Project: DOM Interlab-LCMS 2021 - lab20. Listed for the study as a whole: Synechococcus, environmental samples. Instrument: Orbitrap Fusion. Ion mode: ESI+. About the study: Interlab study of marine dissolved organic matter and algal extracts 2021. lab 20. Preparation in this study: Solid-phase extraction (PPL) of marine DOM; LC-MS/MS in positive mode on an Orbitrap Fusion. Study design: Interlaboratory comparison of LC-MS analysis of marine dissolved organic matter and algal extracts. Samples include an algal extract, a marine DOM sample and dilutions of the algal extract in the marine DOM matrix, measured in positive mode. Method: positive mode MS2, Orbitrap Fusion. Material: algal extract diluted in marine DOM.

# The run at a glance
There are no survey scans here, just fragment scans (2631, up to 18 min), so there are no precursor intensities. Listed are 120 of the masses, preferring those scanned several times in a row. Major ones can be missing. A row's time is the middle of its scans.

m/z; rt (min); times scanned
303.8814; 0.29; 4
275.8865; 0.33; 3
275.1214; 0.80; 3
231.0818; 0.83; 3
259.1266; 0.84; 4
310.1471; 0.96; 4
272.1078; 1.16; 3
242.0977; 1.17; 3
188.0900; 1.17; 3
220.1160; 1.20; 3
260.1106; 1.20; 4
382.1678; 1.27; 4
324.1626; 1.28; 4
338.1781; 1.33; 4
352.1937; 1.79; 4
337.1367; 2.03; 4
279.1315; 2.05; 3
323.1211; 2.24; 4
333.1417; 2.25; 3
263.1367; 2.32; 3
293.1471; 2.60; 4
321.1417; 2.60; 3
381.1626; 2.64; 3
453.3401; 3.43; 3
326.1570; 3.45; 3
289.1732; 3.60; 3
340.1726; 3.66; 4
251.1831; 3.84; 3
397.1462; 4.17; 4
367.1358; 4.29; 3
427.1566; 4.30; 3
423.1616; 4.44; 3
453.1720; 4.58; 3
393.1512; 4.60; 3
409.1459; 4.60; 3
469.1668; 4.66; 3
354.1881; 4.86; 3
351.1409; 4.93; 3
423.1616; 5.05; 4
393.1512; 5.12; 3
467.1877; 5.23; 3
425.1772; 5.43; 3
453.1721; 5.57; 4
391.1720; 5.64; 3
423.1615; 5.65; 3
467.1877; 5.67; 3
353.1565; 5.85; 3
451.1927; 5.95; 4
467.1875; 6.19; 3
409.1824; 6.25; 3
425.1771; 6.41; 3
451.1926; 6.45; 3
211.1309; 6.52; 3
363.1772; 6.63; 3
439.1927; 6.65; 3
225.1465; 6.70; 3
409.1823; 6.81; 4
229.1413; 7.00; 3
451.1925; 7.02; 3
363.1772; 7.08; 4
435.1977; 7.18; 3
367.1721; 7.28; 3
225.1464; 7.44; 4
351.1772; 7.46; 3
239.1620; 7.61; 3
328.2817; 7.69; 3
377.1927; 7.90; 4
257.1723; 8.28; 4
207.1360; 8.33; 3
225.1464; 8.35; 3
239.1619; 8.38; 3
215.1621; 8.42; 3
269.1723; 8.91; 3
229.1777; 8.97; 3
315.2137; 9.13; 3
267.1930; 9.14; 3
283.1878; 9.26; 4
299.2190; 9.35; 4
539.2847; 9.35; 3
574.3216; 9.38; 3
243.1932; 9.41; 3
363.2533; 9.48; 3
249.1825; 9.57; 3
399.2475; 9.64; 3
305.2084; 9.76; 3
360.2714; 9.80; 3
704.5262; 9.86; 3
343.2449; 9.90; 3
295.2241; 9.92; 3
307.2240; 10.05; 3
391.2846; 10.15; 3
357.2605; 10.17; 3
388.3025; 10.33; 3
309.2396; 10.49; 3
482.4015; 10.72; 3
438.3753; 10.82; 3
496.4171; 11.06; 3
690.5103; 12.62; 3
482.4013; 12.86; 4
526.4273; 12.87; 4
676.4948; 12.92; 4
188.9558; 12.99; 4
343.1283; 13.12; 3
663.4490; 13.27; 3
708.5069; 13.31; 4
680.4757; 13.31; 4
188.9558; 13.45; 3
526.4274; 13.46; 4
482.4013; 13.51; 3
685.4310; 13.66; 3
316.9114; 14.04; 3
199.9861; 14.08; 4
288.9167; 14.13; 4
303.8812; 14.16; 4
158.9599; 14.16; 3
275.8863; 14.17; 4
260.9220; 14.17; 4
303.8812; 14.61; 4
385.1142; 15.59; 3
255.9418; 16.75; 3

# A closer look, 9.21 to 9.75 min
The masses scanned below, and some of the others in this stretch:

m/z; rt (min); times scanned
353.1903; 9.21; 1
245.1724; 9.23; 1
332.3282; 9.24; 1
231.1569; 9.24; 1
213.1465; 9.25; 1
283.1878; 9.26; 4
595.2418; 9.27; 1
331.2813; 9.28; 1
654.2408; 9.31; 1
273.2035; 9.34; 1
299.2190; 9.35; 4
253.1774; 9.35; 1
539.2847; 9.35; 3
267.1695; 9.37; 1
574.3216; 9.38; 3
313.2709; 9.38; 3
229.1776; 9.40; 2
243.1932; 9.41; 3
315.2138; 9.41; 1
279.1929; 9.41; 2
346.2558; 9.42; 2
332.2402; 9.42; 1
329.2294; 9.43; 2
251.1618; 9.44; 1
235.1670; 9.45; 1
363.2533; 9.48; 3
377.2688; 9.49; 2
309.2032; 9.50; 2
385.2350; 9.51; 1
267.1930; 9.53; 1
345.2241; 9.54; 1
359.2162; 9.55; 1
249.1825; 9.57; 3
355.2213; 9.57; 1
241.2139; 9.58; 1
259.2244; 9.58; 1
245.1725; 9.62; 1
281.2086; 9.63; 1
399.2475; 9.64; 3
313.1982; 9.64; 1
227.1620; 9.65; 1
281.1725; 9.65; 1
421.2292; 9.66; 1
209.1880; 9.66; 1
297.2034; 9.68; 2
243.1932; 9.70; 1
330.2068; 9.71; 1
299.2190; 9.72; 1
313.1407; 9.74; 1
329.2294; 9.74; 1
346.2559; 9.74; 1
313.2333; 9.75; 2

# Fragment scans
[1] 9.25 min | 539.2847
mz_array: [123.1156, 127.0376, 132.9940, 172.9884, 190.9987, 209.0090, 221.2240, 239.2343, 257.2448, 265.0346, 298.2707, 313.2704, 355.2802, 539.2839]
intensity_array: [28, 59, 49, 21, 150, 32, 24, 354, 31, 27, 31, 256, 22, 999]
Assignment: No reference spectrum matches. Candidate ion formulas, none certain: C26H43N4O6S+, score 0.47. Fragments with one fitting formula: 127.0376 C6H7O3+, 123.1156 C9H15+.

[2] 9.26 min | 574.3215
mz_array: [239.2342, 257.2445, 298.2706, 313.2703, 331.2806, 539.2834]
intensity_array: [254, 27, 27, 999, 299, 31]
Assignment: A weak lead: SQMG 16:0, C25H48O11S, [M+NH4]+. Confidence 0.52.
Assigned peaks: 331.2806 = C19H39O4+ | 313.2703 = C19H37O3+ | 239.2342 = C16H31O+

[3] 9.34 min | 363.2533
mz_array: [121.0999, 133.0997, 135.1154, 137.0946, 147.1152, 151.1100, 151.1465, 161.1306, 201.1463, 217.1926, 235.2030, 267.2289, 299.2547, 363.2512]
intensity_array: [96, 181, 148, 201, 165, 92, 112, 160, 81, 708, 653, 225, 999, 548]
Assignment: Tentative composition C19H39O4S+. Another ion of the same compound would help confirm this. Confidence 0.69.
Assigned peaks: 363.2512 = precursor | 299.2547 = C18H35O3+ (CH4OS lost) | 267.2289 = C17H31O2+ | 235.2030 = C16H27O+ | 217.1926 = C16H25+ | 201.1463 = C11H21O3+ (C8H18OS lost) | 161.1306 = C12H17+ | 151.1465 = C11H19+ | 151.1100 = C10H15O+ | 147.1152 = C11H15+ | 137.0946 = C9H13O+ | 135.1154 = C10H15+ | 133.0997 = C10H13+ | 121.0999 = C9H13+

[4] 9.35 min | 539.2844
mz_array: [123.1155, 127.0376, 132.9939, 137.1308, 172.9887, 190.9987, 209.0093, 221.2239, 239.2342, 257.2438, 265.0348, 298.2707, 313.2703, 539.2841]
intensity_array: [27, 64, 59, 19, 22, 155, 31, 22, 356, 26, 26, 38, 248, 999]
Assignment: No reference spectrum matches. Candidate ion formulas, none certain: C26H43N4O6S+, score 0.16. Fragments with one fitting formula: 137.1308 C10H17+, 127.0376 C6H7O3+, 123.1155 C9H15+.

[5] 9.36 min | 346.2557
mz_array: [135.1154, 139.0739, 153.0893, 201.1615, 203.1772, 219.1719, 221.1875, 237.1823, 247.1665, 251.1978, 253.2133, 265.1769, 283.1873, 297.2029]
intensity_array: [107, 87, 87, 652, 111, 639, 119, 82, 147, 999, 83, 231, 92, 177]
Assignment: The ion is C18H36NO5+. Confidence 1.00.
Assigned peaks: 297.2029 = C17H29O4+ | 283.1873 = C16H27O4+ | 265.1769 = C16H25O3+ | 253.2133 = C16H29O2+ (C2H7NO3 lost) | 251.1978 = C16H27O2+ | 247.1665 = C16H23O2+ | 237.1823 = C15H25O2+ | 221.1875 = C15H25O+ | 219.1719 = C15H23O+ | 203.1772 = C15H23+ | 201.1615 = C15H21+ | 153.0893 = C9H13O2+ | 139.0739 = C8H11O2+ | 135.1154 = C10H15+

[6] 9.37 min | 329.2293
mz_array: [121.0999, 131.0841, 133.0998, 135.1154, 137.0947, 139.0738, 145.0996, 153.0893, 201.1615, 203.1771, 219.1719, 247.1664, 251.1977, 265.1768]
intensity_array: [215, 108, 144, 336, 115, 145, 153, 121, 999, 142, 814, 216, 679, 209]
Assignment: Ion C18H33O5+, likely [M+H]+ of C18H32O5; structure open. Confidence 0.83.
Assigned peaks: 265.1768 = C16H25O3+ | 251.1977 = C16H27O2+ (C2H6O3 lost) | 247.1664 = C16H23O2+ | 219.1719 = C15H23O+ | 203.1771 = C15H23+ | 201.1615 = C15H21+ | 153.0893 = C9H13O2+ (C9H20O3 lost) | 145.0996 = C11H13+ | 139.0738 = C8H11O2+ (C10H22O3 lost) | 137.0947 = C9H13O+ (C9H20O4 lost) | 135.1154 = C10H15+ (C8H18O5 lost) | 133.0998 = C10H13+ | 131.0841 = C10H11+ | 121.0999 = C9H13+

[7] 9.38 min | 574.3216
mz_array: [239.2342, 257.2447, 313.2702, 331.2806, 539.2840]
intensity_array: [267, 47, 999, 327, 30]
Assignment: A weak lead: SQMG 16:0, C25H48O11S, [M+NH4]+. Confidence 0.52.
Assigned peaks: 331.2806 = C19H39O4+ | 313.2702 = C19H37O3+ | 257.2447 = C16H33O2+ | 239.2342 = C16H31O+

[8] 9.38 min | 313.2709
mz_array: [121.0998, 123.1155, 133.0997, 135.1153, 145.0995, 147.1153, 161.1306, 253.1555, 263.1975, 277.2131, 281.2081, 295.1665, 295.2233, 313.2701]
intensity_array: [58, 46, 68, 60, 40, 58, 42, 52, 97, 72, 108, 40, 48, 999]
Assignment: Tentative composition C19H37O3+. This spectrum alone may not be enough to confirm it.

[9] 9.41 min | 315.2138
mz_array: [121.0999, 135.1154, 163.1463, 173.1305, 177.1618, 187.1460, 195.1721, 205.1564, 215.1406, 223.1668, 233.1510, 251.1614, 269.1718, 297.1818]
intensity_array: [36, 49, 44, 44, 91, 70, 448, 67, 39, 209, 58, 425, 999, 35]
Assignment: Ion C17H31O5+, likely [M+H]+ of C17H30O5; structure open. Confidence 0.88.
Assigned peaks: 269.1718 = C15H25O4+ (C2H6O lost) | 251.1614 = C15H23O3+ | 233.1510 = C15H21O2+ | 223.1668 = C14H23O2+ (C3H8O3 lost) | 205.1564 = C14H21O+ | 195.1721 = C13H23O+ (C4H8O4 lost) | 187.1460 = C14H19+ | 177.1618 = C13H21+ (C4H10O5 lost) | 173.1305 = C13H17+ | 163.1463 = C12H19+ (C5H12O5 lost) | 135.1154 = C10H15+ (C7H16O5 lost)

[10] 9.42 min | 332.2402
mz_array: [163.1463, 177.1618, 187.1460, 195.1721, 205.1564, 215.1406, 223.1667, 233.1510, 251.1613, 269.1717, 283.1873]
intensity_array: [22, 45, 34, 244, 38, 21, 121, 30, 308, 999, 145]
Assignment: Comes out with scan 9, and together they fit one molecule, C17H30O5, as [M+H]+ there and [M+NH4]+ here. So this ion is probably C17H34NO5+.
Assigned peaks: 283.1873 = C16H27O4+ | 269.1717 = C15H25O4+ | 251.1613 = C15H23O3+ | 223.1667 = C14H23O2+ | 195.1721 = C13H23O+ (C4H11NO4 lost) | 177.1618 = C13H21+

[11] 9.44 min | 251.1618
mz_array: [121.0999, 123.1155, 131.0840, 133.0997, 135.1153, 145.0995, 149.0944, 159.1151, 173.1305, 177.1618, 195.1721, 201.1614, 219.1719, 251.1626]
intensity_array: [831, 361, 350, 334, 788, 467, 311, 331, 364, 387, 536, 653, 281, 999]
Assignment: The ion is C15H23O3+. Confidence 1.00.
Assigned peaks: 251.1626 = precursor | 195.1721 = C13H23O+ (C2O2 lost) | 177.1618 = C13H21+ (C2H2O3 lost) | 173.1305 = C13H17+ (C2H6O3 lost) | 159.1151 = C12H15+ (C3H8O3 lost) | 149.0944 = C10H13O+ (C5H10O2 lost) | 145.0995 = C11H13+ (C4H10O3 lost) | 135.1153 = C10H15+ (C5H8O3 lost) | 133.0997 = C10H13+ (C5H10O3 lost) | 131.0840 = C10H11+ (C5H12O3 lost) | 123.1155 = C9H15+ (C6H8O3 lost) | 121.0999 = C9H13+ (C6H10O3 lost)

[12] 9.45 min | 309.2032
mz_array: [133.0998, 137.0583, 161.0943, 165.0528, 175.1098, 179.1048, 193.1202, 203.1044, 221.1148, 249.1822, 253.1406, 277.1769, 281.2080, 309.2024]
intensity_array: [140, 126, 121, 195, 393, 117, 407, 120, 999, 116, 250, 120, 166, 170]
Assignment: Tentative composition C18H29O4+. Confidence 0.89.
Assigned peaks: 309.2024 = precursor | 281.2080 = C17H29O3+ (CO lost) | 277.1769 = C17H25O3+ (CH4O lost) | 253.1406 = C14H21O4+ (C4H8 lost) | 249.1822 = C16H25O2+ (C2H4O2 lost) | 221.1148 = C13H17O3+ (C5H12O lost) | 193.1202 = C12H17O2+ (C6H12O2 lost) | 179.1048 = C11H15O2+ (C7H14O2 lost) | 175.1098 = C12H15O+ (C6H14O3 lost) | 165.0528 = C9H9O3+ (C9H20O lost) | 161.0943 = C11H13O+ (C7H16O3 lost) | 137.0583 = C8H9O2+ (C10H20O2 lost) | 133.0998 = C10H13+ (C8H16O4 lost)

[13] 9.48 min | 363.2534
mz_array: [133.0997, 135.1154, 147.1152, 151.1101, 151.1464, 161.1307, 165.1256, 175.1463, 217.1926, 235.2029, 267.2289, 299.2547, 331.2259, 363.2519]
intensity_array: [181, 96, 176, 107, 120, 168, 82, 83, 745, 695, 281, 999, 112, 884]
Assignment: Tentative composition C19H39O4S+. Another ion of the same compound would help confirm this. Confidence 0.71.
Assigned peaks: 363.2519 = precursor | 331.2259 = C18H35O3S+ (CH4O lost) | 299.2547 = C18H35O3+ (CH4OS lost) | 267.2289 = C17H31O2+ | 235.2029 = C16H27O+ | 217.1926 = C16H25+ | 175.1463 = C13H19+ | 165.1256 = C11H17O+ | 161.1307 = C12H17+ | 151.1464 = C11H19+ | 151.1101 = C10H15O+ | 147.1152 = C11H15+ | 135.1154 = C10H15+ | 133.0997 = C10H13+

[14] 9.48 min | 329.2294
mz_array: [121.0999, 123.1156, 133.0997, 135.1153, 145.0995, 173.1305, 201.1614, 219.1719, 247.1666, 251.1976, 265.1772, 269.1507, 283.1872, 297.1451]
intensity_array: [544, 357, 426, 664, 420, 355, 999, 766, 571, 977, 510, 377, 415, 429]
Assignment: Ion C18H33O5+, likely [M+H]+ of C18H32O5; structure open. Confidence 0.85.
Assigned peaks: 283.1872 = C16H27O4+ (C2H6O lost) | 265.1772 = C16H25O3+ | 251.1976 = C16H27O2+ (C2H6O3 lost) | 247.1666 = C16H23O2+ | 219.1719 = C15H23O+ | 201.1614 = C15H21+ | 173.1305 = C13H17+ | 145.0995 = C11H13+ | 135.1153 = C10H15+ (C8H18O5 lost) | 133.0997 = C10H13+ | 123.1156 = C9H15+ | 121.0999 = C9H13+

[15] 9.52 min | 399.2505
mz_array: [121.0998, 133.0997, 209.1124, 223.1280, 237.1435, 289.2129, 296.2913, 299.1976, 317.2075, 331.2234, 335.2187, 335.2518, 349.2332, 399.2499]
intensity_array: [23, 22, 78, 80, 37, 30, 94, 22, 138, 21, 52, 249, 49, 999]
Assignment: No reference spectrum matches. No confident formula. Fragments with one fitting formula: 133.0997 C10H13+, 121.0998 C9H13+.

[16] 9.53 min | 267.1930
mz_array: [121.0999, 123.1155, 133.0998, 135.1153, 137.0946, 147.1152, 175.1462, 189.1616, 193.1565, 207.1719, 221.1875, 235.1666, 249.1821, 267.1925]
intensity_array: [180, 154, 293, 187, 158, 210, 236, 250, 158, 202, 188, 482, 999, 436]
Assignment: The ion is C16H27O3+. May be an in-source fragment. Confidence 1.00.
Assigned peaks: 267.1925 = precursor | 249.1821 = C16H25O2+ (H2O lost) | 235.1666 = C15H23O2+ (CH4O lost) | 221.1875 = C15H25O+ (CH2O2 lost) | 207.1719 = C14H23O+ (C2H4O2 lost) | 193.1565 = C13H21O+ (C3H6O2 lost) | 189.1616 = C14H21+ (C2H6O3 lost) | 175.1462 = C13H19+ (C3H8O3 lost) | 147.1152 = C11H15+ (C5H12O3 lost) | 137.0946 = C9H13O+ (C7H14O2 lost) | 135.1153 = C10H15+ (C6H12O3 lost) | 133.0998 = C10H13+ (C6H14O3 lost) | 123.1155 = C9H15+ (C7H12O3 lost) | 121.0999 = C9H13+ (C7H14O3 lost)

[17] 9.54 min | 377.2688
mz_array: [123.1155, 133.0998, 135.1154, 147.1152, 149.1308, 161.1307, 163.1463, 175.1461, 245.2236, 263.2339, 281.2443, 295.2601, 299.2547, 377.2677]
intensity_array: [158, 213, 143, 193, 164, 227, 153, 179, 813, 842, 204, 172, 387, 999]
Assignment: Formula C20H40O4S ([M+H]+), rings plus double bonds: 1. No structure assigned.
Assigned peaks: 377.2677 = precursor | 299.2547 = C18H35O3+ (C2H6OS lost) | 295.2601 = C19H35O2+ | 281.2443 = C18H33O2+ | 263.2339 = C18H31O+ | 245.2236 = C18H29+ | 175.1461 = C13H19+ | 163.1463 = C12H19+ | 161.1307 = C12H17+ | 149.1308 = C11H17+ | 147.1152 = C11H15+ | 135.1154 = C10H15+ | 133.0998 = C10H13+ | 123.1155 = C9H15+

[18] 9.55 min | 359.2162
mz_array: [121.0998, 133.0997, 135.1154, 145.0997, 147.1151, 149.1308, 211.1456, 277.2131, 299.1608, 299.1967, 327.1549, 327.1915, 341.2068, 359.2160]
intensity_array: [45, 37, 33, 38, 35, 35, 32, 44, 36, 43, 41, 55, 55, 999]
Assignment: Tentative composition C20H32NaO4+. Confidence 0.66.
Assigned peaks: 359.2160 = precursor | 299.1967 = C20H27O2+ | 277.2131 = C18H29O2+ (C2H3NaO2 lost) | 149.1308 = C11H17+ | 147.1151 = C11H15+ | 145.0997 = C11H13+ | 135.1154 = C10H15+ | 133.0997 = C10H13+ | 121.0998 = C9H13+

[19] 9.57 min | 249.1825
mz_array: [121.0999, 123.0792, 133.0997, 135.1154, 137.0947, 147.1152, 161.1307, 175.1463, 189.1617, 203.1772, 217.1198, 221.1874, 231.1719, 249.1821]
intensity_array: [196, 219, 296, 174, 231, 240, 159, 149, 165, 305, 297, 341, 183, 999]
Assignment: The ion is C16H25O2+. Confidence 1.00.
Assigned peaks: 249.1821 = precursor | 231.1719 = C16H23O+ (H2O lost) | 221.1874 = C15H25O+ (CO lost) | 203.1772 = C15H23+ (CH2O2 lost) | 189.1617 = C14H21+ (C2H4O2 lost) | 175.1463 = C13H19+ (C3H6O2 lost) | 161.1307 = C12H17+ (C4H8O2 lost) | 147.1152 = C11H15+ (C5H10O2 lost) | 137.0947 = C9H13O+ (C7H12O lost) | 135.1154 = C10H15+ (C6H10O2 lost) | 133.0997 = C10H13+ (C6H12O2 lost) | 123.0792 = C8H11O+ (C8H14O lost) | 121.0999 = C9H13+ (C7H12O2 lost)

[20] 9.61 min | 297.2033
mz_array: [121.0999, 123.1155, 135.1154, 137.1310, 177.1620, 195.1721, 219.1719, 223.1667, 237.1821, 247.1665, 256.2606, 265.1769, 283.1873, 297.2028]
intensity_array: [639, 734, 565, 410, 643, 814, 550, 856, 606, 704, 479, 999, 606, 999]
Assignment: The ion is C17H29O4+. Confidence 0.91.
Assigned peaks: 297.2028 = precursor | 283.1873 = C16H27O4+ (CH2 lost) | 265.1769 = C16H25O3+ (CH4O lost) | 247.1665 = C16H23O2+ | 237.1821 = C15H25O2+ (C2H4O2 lost) | 223.1667 = C14H23O2+ (C3H6O2 lost) | 219.1719 = C15H23O+ (C2H6O3 lost) | 195.1721 = C13H23O+ (C4H6O3 lost) | 177.1620 = C13H21+ (C4H8O4 lost) | 137.1310 = C10H17+ (C7H12O4 lost) | 135.1154 = C10H15+ (C7H14O4 lost) | 123.1155 = C9H15+ (C8H14O4 lost) | 121.0999 = C9H13+ (C8H16O4 lost)

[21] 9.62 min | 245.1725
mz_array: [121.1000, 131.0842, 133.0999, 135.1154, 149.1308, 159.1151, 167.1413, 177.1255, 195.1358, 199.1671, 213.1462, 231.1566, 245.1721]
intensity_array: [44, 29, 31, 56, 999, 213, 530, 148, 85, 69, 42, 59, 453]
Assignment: The ion is C13H25O4+. Confidence 1.00.
Assigned peaks: 245.1721 = precursor | 231.1566 = C12H23O4+ (CH2 lost) | 213.1462 = C12H21O3+ (CH4O lost) | 199.1671 = C12H23O2+ (CH2O2 lost) | 195.1358 = C12H19O2+ | 177.1255 = C12H17O+ | 167.1413 = C11H19O+ (C2H6O3 lost) | 159.1151 = C12H15+ | 149.1308 = C11H17+ | 135.1154 = C10H15+ | 121.1000 = C9H13+

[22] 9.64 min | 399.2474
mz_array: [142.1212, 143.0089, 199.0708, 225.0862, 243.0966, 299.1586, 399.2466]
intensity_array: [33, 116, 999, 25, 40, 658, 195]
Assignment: Level 2: Tri(butoxyethyl)phosphate | C18H39O7P | [M+H]+ | CCCCOCCOP(=O)(OCCOCCCC)OCCOCCCC The isomer CCCCOC(C)OP(=O)(OC(C)OCCCC)OC(C)OCCCC fits about as well.
Assigned peaks: 399.2466 = precursor | 299.1586 = C12H28O6P+ (C6H12O lost) | 243.0966 = C8H20O6P+ (C10H20O lost) | 225.0862 = C8H18O5P+ (C10H22O2 lost) | 199.0708 = C6H16O5P+ | 143.0089 = C2H8O5P+

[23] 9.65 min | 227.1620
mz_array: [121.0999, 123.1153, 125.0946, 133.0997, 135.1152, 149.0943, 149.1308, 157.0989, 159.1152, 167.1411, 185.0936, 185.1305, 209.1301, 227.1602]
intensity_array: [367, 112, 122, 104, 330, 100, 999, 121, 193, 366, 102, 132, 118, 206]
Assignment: The ion is C13H23O3+. Confidence 1.00.
Assigned peaks: 227.1602 = precursor | 167.1411 = C11H19O+ (C2H4O2 lost) | 159.1152 = C12H15+ | 157.0989 = C12H13+ | 149.1308 = C11H17+ (C2H6O3 lost) | 149.0943 = C10H13O+ | 135.1152 = C10H15+ (C3H8O3 lost) | 133.0997 = C10H13+ | 125.0946 = C8H13O+ (C5H10O2 lost) | 123.1153 = C9H15+ (C4H8O3 lost) | 121.0999 = C9H13+ (C4H10O3 lost)

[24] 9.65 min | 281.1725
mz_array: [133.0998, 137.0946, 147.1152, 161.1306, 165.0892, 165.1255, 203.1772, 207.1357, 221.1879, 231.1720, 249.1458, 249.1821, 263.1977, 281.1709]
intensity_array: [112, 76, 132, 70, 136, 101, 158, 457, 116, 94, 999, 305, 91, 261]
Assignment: The ion is C16H25O4+. Confidence 1.00.
Assigned peaks: 281.1709 = precursor | 249.1458 = C15H21O3+ (CH4O lost) | 207.1357 = C13H19O2+ (C3H6O2 lost) | 203.1772 = C15H23+ (CH2O4 lost) | 165.1255 = C11H17O+ (C5H8O3 lost) | 165.0892 = C10H13O2+ (C6H12O2 lost) | 161.1306 = C12H17+ (C4H8O4 lost) | 147.1152 = C11H15+ (C5H10O4 lost) | 137.0946 = C9H13O+ (C7H12O3 lost) | 133.0998 = C10H13+ (C6H12O4 lost)

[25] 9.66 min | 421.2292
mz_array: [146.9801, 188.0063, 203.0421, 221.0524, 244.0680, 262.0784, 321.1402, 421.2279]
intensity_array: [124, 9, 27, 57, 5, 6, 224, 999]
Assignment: Comes out with scan 22, and together they fit one molecule, C18H39O7P, as [M+H]+ there and [M+Na]+ here. The ion is then C18H39NaO7P+.
Ranked candidates for C18H39O7P [M+Na]+: Tri(butoxyethyl)phosphate, CCCCOCCOP(=O)(OCCOCCCC)OCCOCCCC, p=0.17 | not listed, p=0.83
Assigned peaks: 421.2279 = precursor | 321.1402 = C12H27NaO6P+ (C6H12O lost) | 221.0524 = C6H15NaO5P+ | 203.0421 = C6H13NaO4P+ | 146.9801 = C2H5NaO4P+

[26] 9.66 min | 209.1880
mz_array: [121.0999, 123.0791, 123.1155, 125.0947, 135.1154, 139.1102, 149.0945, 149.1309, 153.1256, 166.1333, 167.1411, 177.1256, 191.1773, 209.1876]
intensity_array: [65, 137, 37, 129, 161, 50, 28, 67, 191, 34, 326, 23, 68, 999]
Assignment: The ion is C14H25O+. Confidence 1.00.
Assigned peaks: 209.1876 = precursor | 191.1773 = C14H23+ (H2O lost) | 167.1411 = C11H19O+ (C3H6 lost) | 153.1256 = C10H17O+ (C4H8 lost) | 149.1309 = C11H17+ (C3H8O lost) | 139.1102 = C9H15O+ (C5H10 lost) | 135.1154 = C10H15+ (C4H10O lost) | 125.0947 = C8H13O+ (C6H12 lost) | 123.1155 = C9H15+ (C5H10O lost) | 123.0791 = C8H11O+ (C6H14 lost) | 121.0999 = C9H13+ (C5H12O lost)

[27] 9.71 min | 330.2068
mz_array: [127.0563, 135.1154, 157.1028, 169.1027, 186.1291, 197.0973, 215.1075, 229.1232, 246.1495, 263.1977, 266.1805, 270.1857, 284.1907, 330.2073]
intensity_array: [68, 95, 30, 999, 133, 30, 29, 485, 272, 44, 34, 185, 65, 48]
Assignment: Ion C17H32NO3S+, likely [M+H]+ of C17H31NO3S; structure open. Confidence 0.91.
Assigned peaks: 330.2073 = precursor | 270.1857 = C15H28NOS+ (C2H4O2 lost) | 263.1977 = C17H27O2+ | 246.1495 = C12H24NO2S+ (C5H8O lost) | 229.1232 = C12H21O2S+ (C5H11NO lost) | 186.1291 = C10H20NS+ (C7H12O3 lost) | 169.1027 = C10H17S+ (C7H15NO3 lost) | 135.1154 = C10H15+ (C7H17NO3S lost) | 127.0563 = C7H11S+

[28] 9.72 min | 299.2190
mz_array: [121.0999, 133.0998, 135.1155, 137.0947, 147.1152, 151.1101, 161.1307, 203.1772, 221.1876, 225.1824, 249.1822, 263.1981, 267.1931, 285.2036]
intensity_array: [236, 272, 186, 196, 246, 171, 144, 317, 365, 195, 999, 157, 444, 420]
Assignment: A weak lead: FA 16:2;O2 methyl ester, C17H30O4, [M+H]+. Confidence 0.54.
Assigned peaks: 285.2036 = C16H29O4+ (CH2 lost) | 267.1931 = C16H27O3+ (CH4O lost) | 263.1981 = C17H27O2+ (2 H2O lost) | 249.1822 = C16H25O2+ | 225.1824 = C14H25O2+ (C3H6O2 lost) | 221.1876 = C15H25O+ (C2H6O3 lost) | 203.1772 = C15H23+ | 161.1307 = C12H17+ | 151.1101 = C10H15O+ (C7H16O3 lost) | 147.1152 = C11H15+ | 137.0947 = C9H13O+ (C8H18O3 lost) | 135.1155 = C10H15+ (C7H16O4 lost) | 133.0998 = C10H13+ | 121.0999 = C9H13+ (C8H18O4 lost)

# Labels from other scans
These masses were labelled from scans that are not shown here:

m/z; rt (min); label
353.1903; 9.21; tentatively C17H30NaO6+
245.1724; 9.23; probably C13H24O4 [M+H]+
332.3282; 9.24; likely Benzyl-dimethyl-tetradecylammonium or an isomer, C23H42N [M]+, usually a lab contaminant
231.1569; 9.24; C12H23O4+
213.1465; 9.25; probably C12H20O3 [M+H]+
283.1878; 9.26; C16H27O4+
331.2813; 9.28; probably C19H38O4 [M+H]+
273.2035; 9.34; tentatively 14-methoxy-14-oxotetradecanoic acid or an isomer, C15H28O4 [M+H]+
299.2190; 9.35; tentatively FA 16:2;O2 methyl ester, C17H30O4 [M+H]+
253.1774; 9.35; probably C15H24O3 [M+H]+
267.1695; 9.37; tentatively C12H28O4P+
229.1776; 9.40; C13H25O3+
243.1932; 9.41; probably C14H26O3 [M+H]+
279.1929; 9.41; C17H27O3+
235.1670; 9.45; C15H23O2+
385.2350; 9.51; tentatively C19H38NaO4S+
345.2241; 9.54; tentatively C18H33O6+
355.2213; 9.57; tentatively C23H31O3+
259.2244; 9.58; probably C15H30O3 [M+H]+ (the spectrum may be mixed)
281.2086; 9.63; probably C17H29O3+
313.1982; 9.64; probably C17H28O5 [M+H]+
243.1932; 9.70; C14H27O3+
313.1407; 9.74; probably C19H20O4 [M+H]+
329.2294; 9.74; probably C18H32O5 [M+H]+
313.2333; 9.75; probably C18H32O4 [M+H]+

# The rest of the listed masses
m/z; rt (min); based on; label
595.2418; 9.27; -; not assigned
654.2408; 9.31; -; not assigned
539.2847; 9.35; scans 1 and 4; not assigned
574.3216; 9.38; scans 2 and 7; tentatively SQMG 16:0, C25H48O11S [M+NH4]+
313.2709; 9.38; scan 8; tentatively C19H37O3+
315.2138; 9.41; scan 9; probably C17H30O5 [M+H]+
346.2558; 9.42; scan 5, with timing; probably [M+NH4]+ of the molecule that gives 329.2294 (C18H32O5)
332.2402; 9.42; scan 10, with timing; probably [M+NH4]+ of the molecule that gives 315.2138 (C17H30O5)
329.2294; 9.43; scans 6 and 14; probably C18H32O5 [M+H]+
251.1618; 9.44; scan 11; C15H23O3+
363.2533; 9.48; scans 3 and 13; tentatively C19H39O4S+
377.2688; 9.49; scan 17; probably C20H40O4S [M+H]+
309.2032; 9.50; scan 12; tentatively C18H29O4+
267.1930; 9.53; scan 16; C16H27O3+
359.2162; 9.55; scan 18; tentatively C20H32NaO4+
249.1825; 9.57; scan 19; C16H25O2+
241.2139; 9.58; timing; probably [M+H-H2O]+ of the molecule that gives 259.2244 (C15H30O3)
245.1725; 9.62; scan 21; C13H25O4+
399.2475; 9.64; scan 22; putatively Tri(butoxyethyl)phosphate or an isomer, C18H39O7P [M+H]+, usually a lab contaminant
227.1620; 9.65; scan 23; C13H23O3+
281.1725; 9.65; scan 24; C16H25O4+
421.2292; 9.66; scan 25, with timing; probably [M+Na]+ of the molecule that gives 399.2475 (putatively Tri(butoxyethyl)phosphate or an isomer), usually a lab contaminant
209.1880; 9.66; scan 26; C14H25O+
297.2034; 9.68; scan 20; C17H29O4+
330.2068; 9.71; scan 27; probably C17H31NO3S [M+H]+
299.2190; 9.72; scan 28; tentatively FA 16:2;O2 methyl ester, C17H30O4 [M+H]+
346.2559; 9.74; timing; probably [M+NH4]+ of the molecule that gives 329.2294 (C18H32O5)

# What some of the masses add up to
- At 9.41 min, 2 masses probably come from one molecule, C17H30O5: 315.2138 [M+H]+ and 332.2402 [M+NH4]+.
- At 9.43 min, 2 masses probably come from one molecule, C18H32O5: 329.2294 [M+H]+ and 346.2558 [M+NH4]+.
- At 9.58 min, 2 masses probably come from one molecule, C15H30O3: 259.2244 [M+H]+ and 241.2139 [M+H-H2O]+.
- At 9.64 min, 2 masses probably come from one molecule, putatively Tri(butoxyethyl)phosphate or an isomer (C18H39O7P), usually a lab contaminant: 399.2475 [M+H]+ and 421.2292 [M+Na]+.
- At 9.74 min, 2 masses probably come from one molecule, C18H32O5: 329.2294 [M+H]+ and 346.2559 [M+NH4]+.